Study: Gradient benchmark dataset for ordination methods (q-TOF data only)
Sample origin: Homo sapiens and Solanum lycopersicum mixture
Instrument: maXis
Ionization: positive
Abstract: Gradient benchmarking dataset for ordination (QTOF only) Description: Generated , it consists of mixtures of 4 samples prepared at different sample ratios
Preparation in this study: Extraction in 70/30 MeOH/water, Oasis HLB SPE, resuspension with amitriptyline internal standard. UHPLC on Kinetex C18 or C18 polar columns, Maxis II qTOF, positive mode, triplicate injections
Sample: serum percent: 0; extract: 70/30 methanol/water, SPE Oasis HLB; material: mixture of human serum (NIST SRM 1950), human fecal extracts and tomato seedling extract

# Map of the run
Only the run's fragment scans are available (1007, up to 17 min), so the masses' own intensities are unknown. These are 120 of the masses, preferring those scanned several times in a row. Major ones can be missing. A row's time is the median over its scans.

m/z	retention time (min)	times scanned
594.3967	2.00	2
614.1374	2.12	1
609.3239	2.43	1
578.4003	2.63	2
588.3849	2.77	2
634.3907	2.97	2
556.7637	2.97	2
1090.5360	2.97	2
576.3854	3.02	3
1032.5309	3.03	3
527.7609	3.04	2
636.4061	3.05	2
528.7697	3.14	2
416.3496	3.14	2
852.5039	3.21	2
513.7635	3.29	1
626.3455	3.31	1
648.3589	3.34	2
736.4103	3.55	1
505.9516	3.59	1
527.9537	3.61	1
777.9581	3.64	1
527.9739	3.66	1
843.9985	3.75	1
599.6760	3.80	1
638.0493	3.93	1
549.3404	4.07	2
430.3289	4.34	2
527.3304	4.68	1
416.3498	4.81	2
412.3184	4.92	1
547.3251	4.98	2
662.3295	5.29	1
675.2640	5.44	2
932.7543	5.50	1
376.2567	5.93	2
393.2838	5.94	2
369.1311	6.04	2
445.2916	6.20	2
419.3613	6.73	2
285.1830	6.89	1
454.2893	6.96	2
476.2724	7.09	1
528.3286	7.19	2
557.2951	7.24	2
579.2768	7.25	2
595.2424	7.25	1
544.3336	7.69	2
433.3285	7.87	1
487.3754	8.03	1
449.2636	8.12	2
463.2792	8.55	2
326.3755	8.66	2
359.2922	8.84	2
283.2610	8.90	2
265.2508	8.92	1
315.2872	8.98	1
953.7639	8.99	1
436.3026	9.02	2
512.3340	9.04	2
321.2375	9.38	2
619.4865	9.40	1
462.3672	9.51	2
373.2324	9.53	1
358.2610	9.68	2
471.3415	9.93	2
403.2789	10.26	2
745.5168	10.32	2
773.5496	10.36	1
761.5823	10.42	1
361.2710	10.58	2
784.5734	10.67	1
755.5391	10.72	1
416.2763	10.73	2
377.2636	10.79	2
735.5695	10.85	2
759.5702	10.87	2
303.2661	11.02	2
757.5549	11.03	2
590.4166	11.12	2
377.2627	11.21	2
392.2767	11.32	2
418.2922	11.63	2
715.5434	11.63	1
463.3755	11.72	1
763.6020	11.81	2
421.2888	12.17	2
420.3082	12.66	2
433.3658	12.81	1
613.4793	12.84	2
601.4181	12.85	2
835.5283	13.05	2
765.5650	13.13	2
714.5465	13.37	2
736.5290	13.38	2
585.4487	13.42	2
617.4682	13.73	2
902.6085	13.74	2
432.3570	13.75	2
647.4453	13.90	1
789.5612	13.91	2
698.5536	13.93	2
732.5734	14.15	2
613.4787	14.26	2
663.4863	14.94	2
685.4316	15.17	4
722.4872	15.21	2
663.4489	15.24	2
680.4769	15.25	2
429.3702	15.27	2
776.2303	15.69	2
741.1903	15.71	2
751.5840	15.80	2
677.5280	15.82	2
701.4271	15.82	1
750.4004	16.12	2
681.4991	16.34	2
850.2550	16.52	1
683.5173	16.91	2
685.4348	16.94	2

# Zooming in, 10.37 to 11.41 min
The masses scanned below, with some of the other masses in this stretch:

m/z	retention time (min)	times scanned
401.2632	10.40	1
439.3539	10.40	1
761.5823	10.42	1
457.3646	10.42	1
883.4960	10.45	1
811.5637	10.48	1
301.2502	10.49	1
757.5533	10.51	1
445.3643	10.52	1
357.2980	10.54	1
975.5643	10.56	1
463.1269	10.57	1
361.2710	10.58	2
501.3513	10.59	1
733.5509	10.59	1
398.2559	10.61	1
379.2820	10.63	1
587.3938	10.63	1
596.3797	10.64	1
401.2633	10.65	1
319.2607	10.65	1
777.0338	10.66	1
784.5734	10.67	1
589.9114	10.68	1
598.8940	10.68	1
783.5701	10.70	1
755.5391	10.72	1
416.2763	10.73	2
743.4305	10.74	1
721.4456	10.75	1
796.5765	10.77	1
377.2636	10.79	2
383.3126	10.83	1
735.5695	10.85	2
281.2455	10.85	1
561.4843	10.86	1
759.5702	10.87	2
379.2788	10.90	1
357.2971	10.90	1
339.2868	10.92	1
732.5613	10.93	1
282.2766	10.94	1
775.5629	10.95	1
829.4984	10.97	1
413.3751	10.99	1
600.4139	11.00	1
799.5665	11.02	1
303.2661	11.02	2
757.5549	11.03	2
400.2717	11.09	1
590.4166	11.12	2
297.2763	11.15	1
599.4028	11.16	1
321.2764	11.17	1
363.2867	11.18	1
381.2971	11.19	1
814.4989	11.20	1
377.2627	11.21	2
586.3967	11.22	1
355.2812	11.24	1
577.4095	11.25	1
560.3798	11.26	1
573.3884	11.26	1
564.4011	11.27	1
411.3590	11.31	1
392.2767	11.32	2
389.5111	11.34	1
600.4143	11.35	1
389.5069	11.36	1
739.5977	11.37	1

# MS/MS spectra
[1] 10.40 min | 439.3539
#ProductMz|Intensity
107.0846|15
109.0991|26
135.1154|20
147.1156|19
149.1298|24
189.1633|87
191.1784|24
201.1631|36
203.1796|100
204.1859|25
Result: Ion formula C30H47O2+; adduct and structure open. A better scan would help confirm this.
Assigned peaks: 107.0846: C8H11+; 147.1156: C11H15+; 189.1633: C14H21+; 191.1784: C14H23+; 201.1631: C15H21+; 203.1796: C15H23+

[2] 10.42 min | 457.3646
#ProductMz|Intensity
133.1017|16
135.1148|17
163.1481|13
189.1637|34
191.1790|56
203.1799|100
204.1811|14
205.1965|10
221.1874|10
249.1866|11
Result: Tentatively Oleanolic acid, CC1(C)CCC2(C(=O)O)CCC3(C)C(=CCC4C5(C)CCC(O)C(C)(C)C5CCC43C)C2C1 or a related isomer (C30H48O3, [M+H]+). Class: Prenol lipids.
Assigned peaks: 133.1017: C10H13+; 163.1481: C12H19+; 189.1637: C14H21+; 191.1790: C14H23+; 203.1799: C15H23+
Ranked candidates for C30H48O3 [M+H]+: Oleanolic acid, CC1(C)CCC2(C(=O)O)CCC3(C)C(=CCC4C5(C)CCC(O)C(C)(C)C5CCC43C)C2C1 0.10; Ursolic acid, CC1CCC2(C(=O)O)CCC3(C)C(=CCC4C5(C)CCC(O)C(C)(C)C5CCC43C)C2C1C 0.10; Katonic acid, CC1(C(=O)O)CCC2(C)CCC3(C)C(=CCC4C5(C)CCC(O)C(C)(C)C5CCC43C)C2C1 0.07; Ursolic acid (Malol), CC1CC(C(=O)O)C2CCC3(C)C(=CCC4C5(C)CCC(O)C(C)(C)C5CCC43C)C2C1C 0.05; Oleanolic Acid (Caryophyllin), CC1(C)CC(C(=O)O)C2CCC3(C)C(=CCC4C5(C)CCC(O)C(C)(C)C5CCC43C)C2C1 0.05; not listed 0.63

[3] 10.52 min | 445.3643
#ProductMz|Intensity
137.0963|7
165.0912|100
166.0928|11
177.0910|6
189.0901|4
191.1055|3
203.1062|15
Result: C29H49O3+; most likely C29H48O3 as [M+H]+. No structure assigned. Class: Prenol lipids.
Assigned peaks: 137.0963: C9H13O+; 165.0912: C10H13O2+; 177.0910: C11H13O2+; 189.0901: C12H13O2+; 203.1062: C13H15O2+
Ranked candidates for C29H48O3 [M+H]+: Cc1c(C)c2c(c(C)c1O)CCC(C)(CCCC(C)CCCC(C)CCCC(C)C=O)O2 (in silico) 0.09; Cc1c(C)c2c(c(C)c1O)CCC(C)(CCCC(C)CCCC(C)CCCC1(C)CO1)O2 (in silico) 0.04; Cc1c(C)c2c(c(C)c1O)CC(=O)C(C)(CCCC(C)CCCC(C)CCCC(C)C)O2 0.03; not listed 0.84

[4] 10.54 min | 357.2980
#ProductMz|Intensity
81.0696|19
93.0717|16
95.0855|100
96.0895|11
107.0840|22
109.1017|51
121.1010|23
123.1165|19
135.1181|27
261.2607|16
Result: C21H41O4+; most likely C21H40O4 as [M+H]+. No structure assigned. Class: Glycerolipids. A better scan would help confirm this.
Assigned peaks: 81.0696: C6H9+; 95.0855: C7H11+; 109.1017: C8H13+; 121.1010: C9H13+; 123.1165: C9H15+

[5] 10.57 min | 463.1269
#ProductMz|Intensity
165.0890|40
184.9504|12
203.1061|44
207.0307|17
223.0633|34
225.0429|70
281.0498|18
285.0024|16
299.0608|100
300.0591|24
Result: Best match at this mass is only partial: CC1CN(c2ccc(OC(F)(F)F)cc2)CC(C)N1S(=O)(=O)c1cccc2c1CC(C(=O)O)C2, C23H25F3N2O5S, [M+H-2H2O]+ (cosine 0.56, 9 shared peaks).

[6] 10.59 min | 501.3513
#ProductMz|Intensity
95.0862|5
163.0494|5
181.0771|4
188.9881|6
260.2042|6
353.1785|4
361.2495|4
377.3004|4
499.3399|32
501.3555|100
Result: Tentative composition C29H50NaO5+. A better scan would help confirm this.

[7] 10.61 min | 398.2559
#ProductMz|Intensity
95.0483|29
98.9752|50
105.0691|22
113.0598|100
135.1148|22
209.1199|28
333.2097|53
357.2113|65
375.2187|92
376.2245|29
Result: By mass alone: 113.0598 C6H9O2+, 105.0691 C8H9+.

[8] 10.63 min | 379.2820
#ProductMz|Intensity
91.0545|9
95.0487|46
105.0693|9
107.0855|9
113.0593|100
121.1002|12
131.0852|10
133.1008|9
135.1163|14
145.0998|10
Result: C23H39O4+; most likely C23H38O4 as [M+H]+. No structure assigned.
Assigned peaks: 91.0545: C7H7+; 95.0487: C6H7O+; 105.0693: C8H9+; 107.0855: C8H11+; 113.0593: C6H9O2+; 121.1002: C9H13+; 131.0852: C10H11+; 133.1008: C10H13+; 135.1163: C10H15+; 145.0998: C11H13+
Ranked candidates for C23H38O4 [M+H]+: Persenone A, CCCCCC=CCC=CCCCCCC=CC(=O)CC(O)COC(C)=O 0.49; not listed 0.51

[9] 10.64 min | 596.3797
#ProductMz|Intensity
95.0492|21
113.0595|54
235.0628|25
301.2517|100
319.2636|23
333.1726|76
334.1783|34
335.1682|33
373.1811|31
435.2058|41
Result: By mass alone: 113.0595 C6H9O2+, 95.0492 C6H7O+.

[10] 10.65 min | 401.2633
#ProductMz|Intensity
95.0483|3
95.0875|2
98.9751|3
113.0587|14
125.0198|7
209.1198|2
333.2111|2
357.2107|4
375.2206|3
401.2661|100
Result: Comes out with scan 8, and the two masses fit one molecule, C23H38O4, as [M+H]+ there and [M+Na]+ here. The ion is then C23H38NaO4+.
Assigned peaks: 95.0483: C6H7O+; 113.0587: C6H9O2+; 125.0198: C4H6NaO3+; 401.2661: C23H38NaO4+ (precursor)

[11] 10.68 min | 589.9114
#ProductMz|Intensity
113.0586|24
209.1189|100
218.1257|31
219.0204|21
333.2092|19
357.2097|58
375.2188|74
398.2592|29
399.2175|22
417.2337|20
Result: No annotation.

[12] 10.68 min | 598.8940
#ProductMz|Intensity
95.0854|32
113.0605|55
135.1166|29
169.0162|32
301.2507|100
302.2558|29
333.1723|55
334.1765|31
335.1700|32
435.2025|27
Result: By mass alone: 135.1166 C10H15+, 95.0854 C7H11+.

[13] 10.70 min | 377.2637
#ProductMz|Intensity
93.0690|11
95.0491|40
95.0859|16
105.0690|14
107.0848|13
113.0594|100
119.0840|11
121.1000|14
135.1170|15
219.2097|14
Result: By mass alone: 135.1170 C10H15+, 113.0594 C6H9O2+, 107.0848 C8H11+, 105.0690 C8H9+, 95.0491 C6H7O+.

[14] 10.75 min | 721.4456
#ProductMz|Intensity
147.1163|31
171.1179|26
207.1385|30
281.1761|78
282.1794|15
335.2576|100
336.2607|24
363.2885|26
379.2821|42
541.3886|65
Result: By mass alone: 147.1163 C11H15+.

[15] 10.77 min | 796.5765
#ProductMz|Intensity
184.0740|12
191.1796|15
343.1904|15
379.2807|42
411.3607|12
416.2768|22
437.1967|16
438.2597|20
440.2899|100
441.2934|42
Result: Tentative composition C45H83NO8P+.
Assigned peaks: 191.1796: C14H23+; 343.1904: C21H27O4+; 411.3607: C29H47O+; 416.2768: C18H43NO7P+; 438.2597: C20H41NO7P+; 440.2899: C24H43NO4P+

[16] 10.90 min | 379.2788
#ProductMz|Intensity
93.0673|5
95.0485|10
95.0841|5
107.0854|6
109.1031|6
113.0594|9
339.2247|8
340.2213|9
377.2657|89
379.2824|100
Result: Ion formula C21H40NaO4+; adduct and structure open. This ion alone may not settle the call.

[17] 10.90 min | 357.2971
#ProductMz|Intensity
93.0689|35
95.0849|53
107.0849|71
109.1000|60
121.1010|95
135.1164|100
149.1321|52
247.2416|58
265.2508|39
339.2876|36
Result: [M+H]+ of MG 18:1, C21H40O4; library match, given at the level the spectrum supports. Belongs to monoacylglycerol.
Assigned peaks: 93.0689: C7H9+; 95.0849: C7H11+; 107.0849: C8H11+; 109.1000: C8H13+; 121.1010: C9H13+; 135.1164: C10H15+; 149.1321: C11H17+; 247.2416: C18H31+; 339.2876: C21H39O3+ loss of H2O

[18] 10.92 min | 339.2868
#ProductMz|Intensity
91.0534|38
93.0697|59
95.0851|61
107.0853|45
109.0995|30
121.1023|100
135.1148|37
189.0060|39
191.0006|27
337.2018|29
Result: Appears at about the same time as scan 17, and the two masses fit one molecule, C21H40O4, as [M+H]+ there and [M+H-H2O]+ here. The ion is then C21H39O3+.

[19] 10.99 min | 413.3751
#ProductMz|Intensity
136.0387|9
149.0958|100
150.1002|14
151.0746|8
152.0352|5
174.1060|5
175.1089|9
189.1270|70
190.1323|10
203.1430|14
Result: [M+H-H2O]+ of C29H50O2; probably alpha-Tocopherol, Cc1c(C)c2c(c(C)c1O)CCC(C)(CCCC(C)CCCC(C)CCCC(C)C)O2 or a near isomer. A better scan would help confirm this.
Assigned peaks: 149.0958: C10H13O+; 189.1270: C13H17O+; 203.1430: C14H19O+

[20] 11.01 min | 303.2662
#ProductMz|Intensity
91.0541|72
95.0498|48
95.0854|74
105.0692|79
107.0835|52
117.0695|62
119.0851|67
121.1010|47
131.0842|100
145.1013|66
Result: Ion formula C21H35O+; adduct and structure open.
Assigned peaks: 91.0541: C7H7+; 95.0498: C6H7O+; 95.0854: C7H11+; 105.0692: C8H9+; 117.0695: C9H9+; 119.0851: C9H11+; 121.1010: C9H13+; 145.1013: C11H13+

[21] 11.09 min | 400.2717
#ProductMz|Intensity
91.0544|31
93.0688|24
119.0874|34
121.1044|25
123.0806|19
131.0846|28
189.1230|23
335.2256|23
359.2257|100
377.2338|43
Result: By mass alone: 131.0846 C10H11+, 123.0806 C8H11O+, 91.0544 C7H7+. Commonly read as 91.0544 (benzyl or tropylium), though other structures fit.

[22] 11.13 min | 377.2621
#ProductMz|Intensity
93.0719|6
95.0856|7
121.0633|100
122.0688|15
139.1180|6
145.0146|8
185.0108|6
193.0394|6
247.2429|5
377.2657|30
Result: Tentative composition C21H38NaO4+. A better scan would help confirm this.

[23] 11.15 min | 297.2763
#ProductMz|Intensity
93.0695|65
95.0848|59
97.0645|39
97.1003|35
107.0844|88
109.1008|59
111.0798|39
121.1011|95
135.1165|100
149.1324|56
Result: C19H37O2+; most likely C19H36O2 as [M+H]+. No structure assigned. Class: Fatty Acyls.
Assigned peaks: 93.0695: C7H9+; 95.0848: C7H11+; 97.0645: C6H9O+; 97.1003: C7H13+; 107.0844: C8H11+; 109.1008: C8H13+; 111.0798: C7H11O+; 121.1011: C9H13+; 135.1165: C10H15+; 149.1324: C11H17+

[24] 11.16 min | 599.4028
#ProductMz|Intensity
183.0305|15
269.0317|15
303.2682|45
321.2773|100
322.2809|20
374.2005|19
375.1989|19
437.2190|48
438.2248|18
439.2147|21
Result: No confident match or formula.

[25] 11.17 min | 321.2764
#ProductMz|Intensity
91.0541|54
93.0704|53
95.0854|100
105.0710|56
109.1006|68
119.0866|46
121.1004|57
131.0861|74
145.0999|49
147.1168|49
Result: C21H37O2+; most likely C21H36O2 as [M+H]+. No structure assigned.
Assigned peaks: 91.0541: C7H7+; 93.0704: C7H9+; 95.0854: C7H11+; 109.1006: C8H13+; 121.1004: C9H13+; 131.0861: C10H11+; 145.0999: C11H13+; 147.1168: C11H15+
Ranked candidates for C21H36O2 [M+H]+: pregnanediol, CC(O)C1CCC2C3CCC4CC(O)CCC4(C)C3CCC12C 0.10; bolasterone m, CC1CC2CC(O)CCC2(C)C2CCC3(C)C(CCC3(C)O)C12 0.06; CC12CCCC(CO)C1CCC1C2CCC2(C)C1CCC2(C)O 0.04; not listed 0.80

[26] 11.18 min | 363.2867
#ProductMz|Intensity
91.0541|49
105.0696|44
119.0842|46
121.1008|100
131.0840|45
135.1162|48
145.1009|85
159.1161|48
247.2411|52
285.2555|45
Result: Tentative composition C23H39O3+.
Assigned peaks: 91.0541: C7H7+; 105.0696: C8H9+; 121.1008: C9H13+; 135.1162: C10H15+; 145.1009: C11H13+; 159.1161: C12H15+; 247.2411: C18H31+

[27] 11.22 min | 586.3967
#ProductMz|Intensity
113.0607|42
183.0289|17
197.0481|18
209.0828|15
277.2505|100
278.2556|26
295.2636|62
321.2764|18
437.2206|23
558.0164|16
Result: Not annotated.

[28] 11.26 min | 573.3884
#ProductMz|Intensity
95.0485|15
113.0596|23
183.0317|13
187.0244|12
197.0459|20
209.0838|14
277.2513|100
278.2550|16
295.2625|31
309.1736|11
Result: By mass alone: 113.0596 C6H9O2+, 95.0485 C6H7O+.

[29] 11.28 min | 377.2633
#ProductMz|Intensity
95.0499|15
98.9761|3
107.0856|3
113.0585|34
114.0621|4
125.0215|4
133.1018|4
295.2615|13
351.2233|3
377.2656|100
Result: C21H38NaO4+; most likely C21H38O4 as [M+Na]+. No structure assigned. A better scan would help confirm this.
Assigned peaks: 95.0499: C6H7O+; 107.0856: C8H11+; 113.0585: C6H9O2+; 125.0215: C4H6NaO3+; 295.2615: C19H35O2+ loss of C2H3NaO2; 377.2656: C21H38NaO4+ (precursor)

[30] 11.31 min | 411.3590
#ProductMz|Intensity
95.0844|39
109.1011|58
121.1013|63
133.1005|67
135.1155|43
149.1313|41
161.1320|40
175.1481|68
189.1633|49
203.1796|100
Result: C29H47O+; most likely C29H46O as [M+H]+. No structure assigned. Class: Prenol lipids.
Assigned peaks: 95.0844: C7H11+; 109.1011: C8H13+; 121.1013: C9H13+; 133.1005: C10H13+; 135.1155: C10H15+; 149.1313: C11H17+; 161.1320: C12H17+; 175.1481: C13H19+; 189.1633: C14H21+; 203.1796: C15H23+
Ranked candidates for C29H46O [M+H]+: CC1(C)CCC2CCC3(C)C(=CCC4C5(C)CCC(=O)C(C)(C)C5CCC43C)C2C1 0.26; CC1CCC2(C)CCC3(C)C(=CCC4C5(C)CCC(=O)C(C)C5CCC43C)C2C1C 0.03; not listed 0.71

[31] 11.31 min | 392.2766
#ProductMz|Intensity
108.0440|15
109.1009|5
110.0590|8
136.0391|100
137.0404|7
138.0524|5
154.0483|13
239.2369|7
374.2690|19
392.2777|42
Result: [M+H]+ of C23H37NO4; probably 5-(hexadecanoylamino)-2-hydroxybenzoic acid, CCCCCCCCCCCCCCCC(=O)Nc1ccc(O)c(C(=O)O)c1 or a near isomer. Class: Benzene and substituted derivatives.
Assigned peaks: 108.0440: C6H6NO+; 109.1009: C8H13+; 110.0590: C6H8NO+; 136.0391: C7H6NO2+; 239.2369: C16H31O+; 374.2690: C23H36NO3+ loss of H2O; 392.2777: C23H38NO4+ (precursor)

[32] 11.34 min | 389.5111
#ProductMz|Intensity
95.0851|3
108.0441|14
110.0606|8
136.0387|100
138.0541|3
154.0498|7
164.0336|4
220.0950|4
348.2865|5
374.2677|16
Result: By mass alone: 154.0498 C7H8NO3+, 108.0441 C6H6NO+.

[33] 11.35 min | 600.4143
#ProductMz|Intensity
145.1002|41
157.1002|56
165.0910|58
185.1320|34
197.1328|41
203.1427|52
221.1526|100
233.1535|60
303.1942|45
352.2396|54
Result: By mass alone: 165.0910 C10H13O2+, 157.1002 C12H13+, 145.1002 C11H13+.

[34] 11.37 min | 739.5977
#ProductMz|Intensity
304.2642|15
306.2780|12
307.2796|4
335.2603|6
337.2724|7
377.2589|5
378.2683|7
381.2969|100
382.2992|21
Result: Tentative composition C42H84NaO8+.
Assigned peaks: 337.2724: C21H37O3+; 381.2969: C21H42NaO4+

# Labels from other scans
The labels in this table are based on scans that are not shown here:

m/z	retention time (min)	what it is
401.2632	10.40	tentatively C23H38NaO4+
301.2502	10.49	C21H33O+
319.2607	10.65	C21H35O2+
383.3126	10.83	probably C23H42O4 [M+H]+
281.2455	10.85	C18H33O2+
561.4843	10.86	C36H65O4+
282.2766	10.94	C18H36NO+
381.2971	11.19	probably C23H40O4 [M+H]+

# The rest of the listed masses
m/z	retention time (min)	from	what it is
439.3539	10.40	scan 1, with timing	probably [M+H-H2O]+ of the molecule that gives 457.3646 (tentatively Oleanolic acid or an isomer)
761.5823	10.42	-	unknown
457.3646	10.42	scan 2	tentatively Oleanolic acid or an isomer, C30H48O3 [M+H]+
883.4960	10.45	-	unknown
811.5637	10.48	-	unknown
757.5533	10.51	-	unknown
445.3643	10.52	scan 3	probably C29H48O3 [M+H]+
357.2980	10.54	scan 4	probably C21H40O4 [M+H]+
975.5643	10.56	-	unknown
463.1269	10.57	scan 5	unknown
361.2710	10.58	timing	probably [M+H-H2O]+ of the molecule that gives 379.2820 (C23H38O4)
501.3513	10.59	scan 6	tentatively C29H50NaO5+
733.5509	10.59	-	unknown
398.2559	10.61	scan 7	unknown
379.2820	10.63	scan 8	probably C23H38O4 [M+H]+
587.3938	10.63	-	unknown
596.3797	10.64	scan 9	unknown
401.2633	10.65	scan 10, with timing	probably [M+Na]+ of the molecule that gives 379.2820 (C23H38O4)
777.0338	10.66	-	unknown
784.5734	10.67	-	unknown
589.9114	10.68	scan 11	unknown
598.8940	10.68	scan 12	unknown
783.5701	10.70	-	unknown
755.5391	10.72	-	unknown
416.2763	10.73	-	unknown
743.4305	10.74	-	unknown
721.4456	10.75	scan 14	unknown
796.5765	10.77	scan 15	tentatively C45H83NO8P+
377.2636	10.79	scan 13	unknown
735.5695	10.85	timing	probably [2M+Na]+ of the molecule that gives 357.2971 (putatively MG 18:1)
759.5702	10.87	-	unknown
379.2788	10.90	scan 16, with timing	probably [M+Na]+ of the molecule that gives 357.2971 (putatively MG 18:1)
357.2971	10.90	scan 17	putatively MG 18:1, C21H40O4 [M+H]+
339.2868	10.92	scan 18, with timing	probably [M+H-H2O]+ of the molecule that gives 357.2971 (putatively MG 18:1)
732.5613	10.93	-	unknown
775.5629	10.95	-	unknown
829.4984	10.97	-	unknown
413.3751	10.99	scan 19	likely alpha-Tocopherol or an isomer, C29H50O2 [M+H-H2O]+
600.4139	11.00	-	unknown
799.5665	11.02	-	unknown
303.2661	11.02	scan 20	C21H35O+
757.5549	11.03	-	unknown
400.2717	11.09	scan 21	unknown
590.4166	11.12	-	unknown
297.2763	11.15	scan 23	probably C19H36O2 [M+H]+
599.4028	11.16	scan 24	unknown
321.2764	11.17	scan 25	probably C21H36O2 [M+H]+
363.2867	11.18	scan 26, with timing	probably [M+H-H2O]+ of the molecule that gives 381.2971 (C23H40O4)
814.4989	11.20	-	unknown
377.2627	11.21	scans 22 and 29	probably C21H38O4 [M+Na]+
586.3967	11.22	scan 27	unknown
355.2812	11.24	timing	probably [M+H]+ of the molecule that gives 377.2627 (C21H38O4)
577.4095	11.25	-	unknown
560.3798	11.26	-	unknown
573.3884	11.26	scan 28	unknown
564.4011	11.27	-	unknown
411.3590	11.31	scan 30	probably C29H46O [M+H]+
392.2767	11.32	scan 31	likely 5-(hexadecanoylamino)-2-hydroxybenzoic acid or an isomer, C23H37NO4 [M+H]+
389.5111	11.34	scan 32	unknown
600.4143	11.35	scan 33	unknown
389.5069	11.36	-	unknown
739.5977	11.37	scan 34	tentatively C42H84NaO8+

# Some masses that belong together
- At 10.42 min, 2 masses probably come from one molecule, tentatively Oleanolic acid or an isomer (C30H48O3): 457.3646 [M+H]+ and 439.3539 [M+H-H2O]+.
- At 10.63 min, 3 masses probably come from one molecule, C23H38O4: 379.2820 [M+H]+, 401.2633 [M+Na]+ and 361.2710 [M+H-H2O]+.
- At 10.90 min, 4 masses probably come from one molecule, putatively MG 18:1 (C21H40O4): 357.2971 [M+H]+, 379.2788 [M+Na]+, 339.2868 [M+H-H2O]+ and 735.5695 [2M+Na]+.
- At 11.19 min, 2 masses probably come from one molecule, C23H40O4: 381.2971 [M+H]+ and 363.2867 [M+H-H2O]+.
- At 11.21 min, 2 masses probably come from one molecule, C21H38O4: 377.2627 [M+Na]+ and 355.2812 [M+H]+.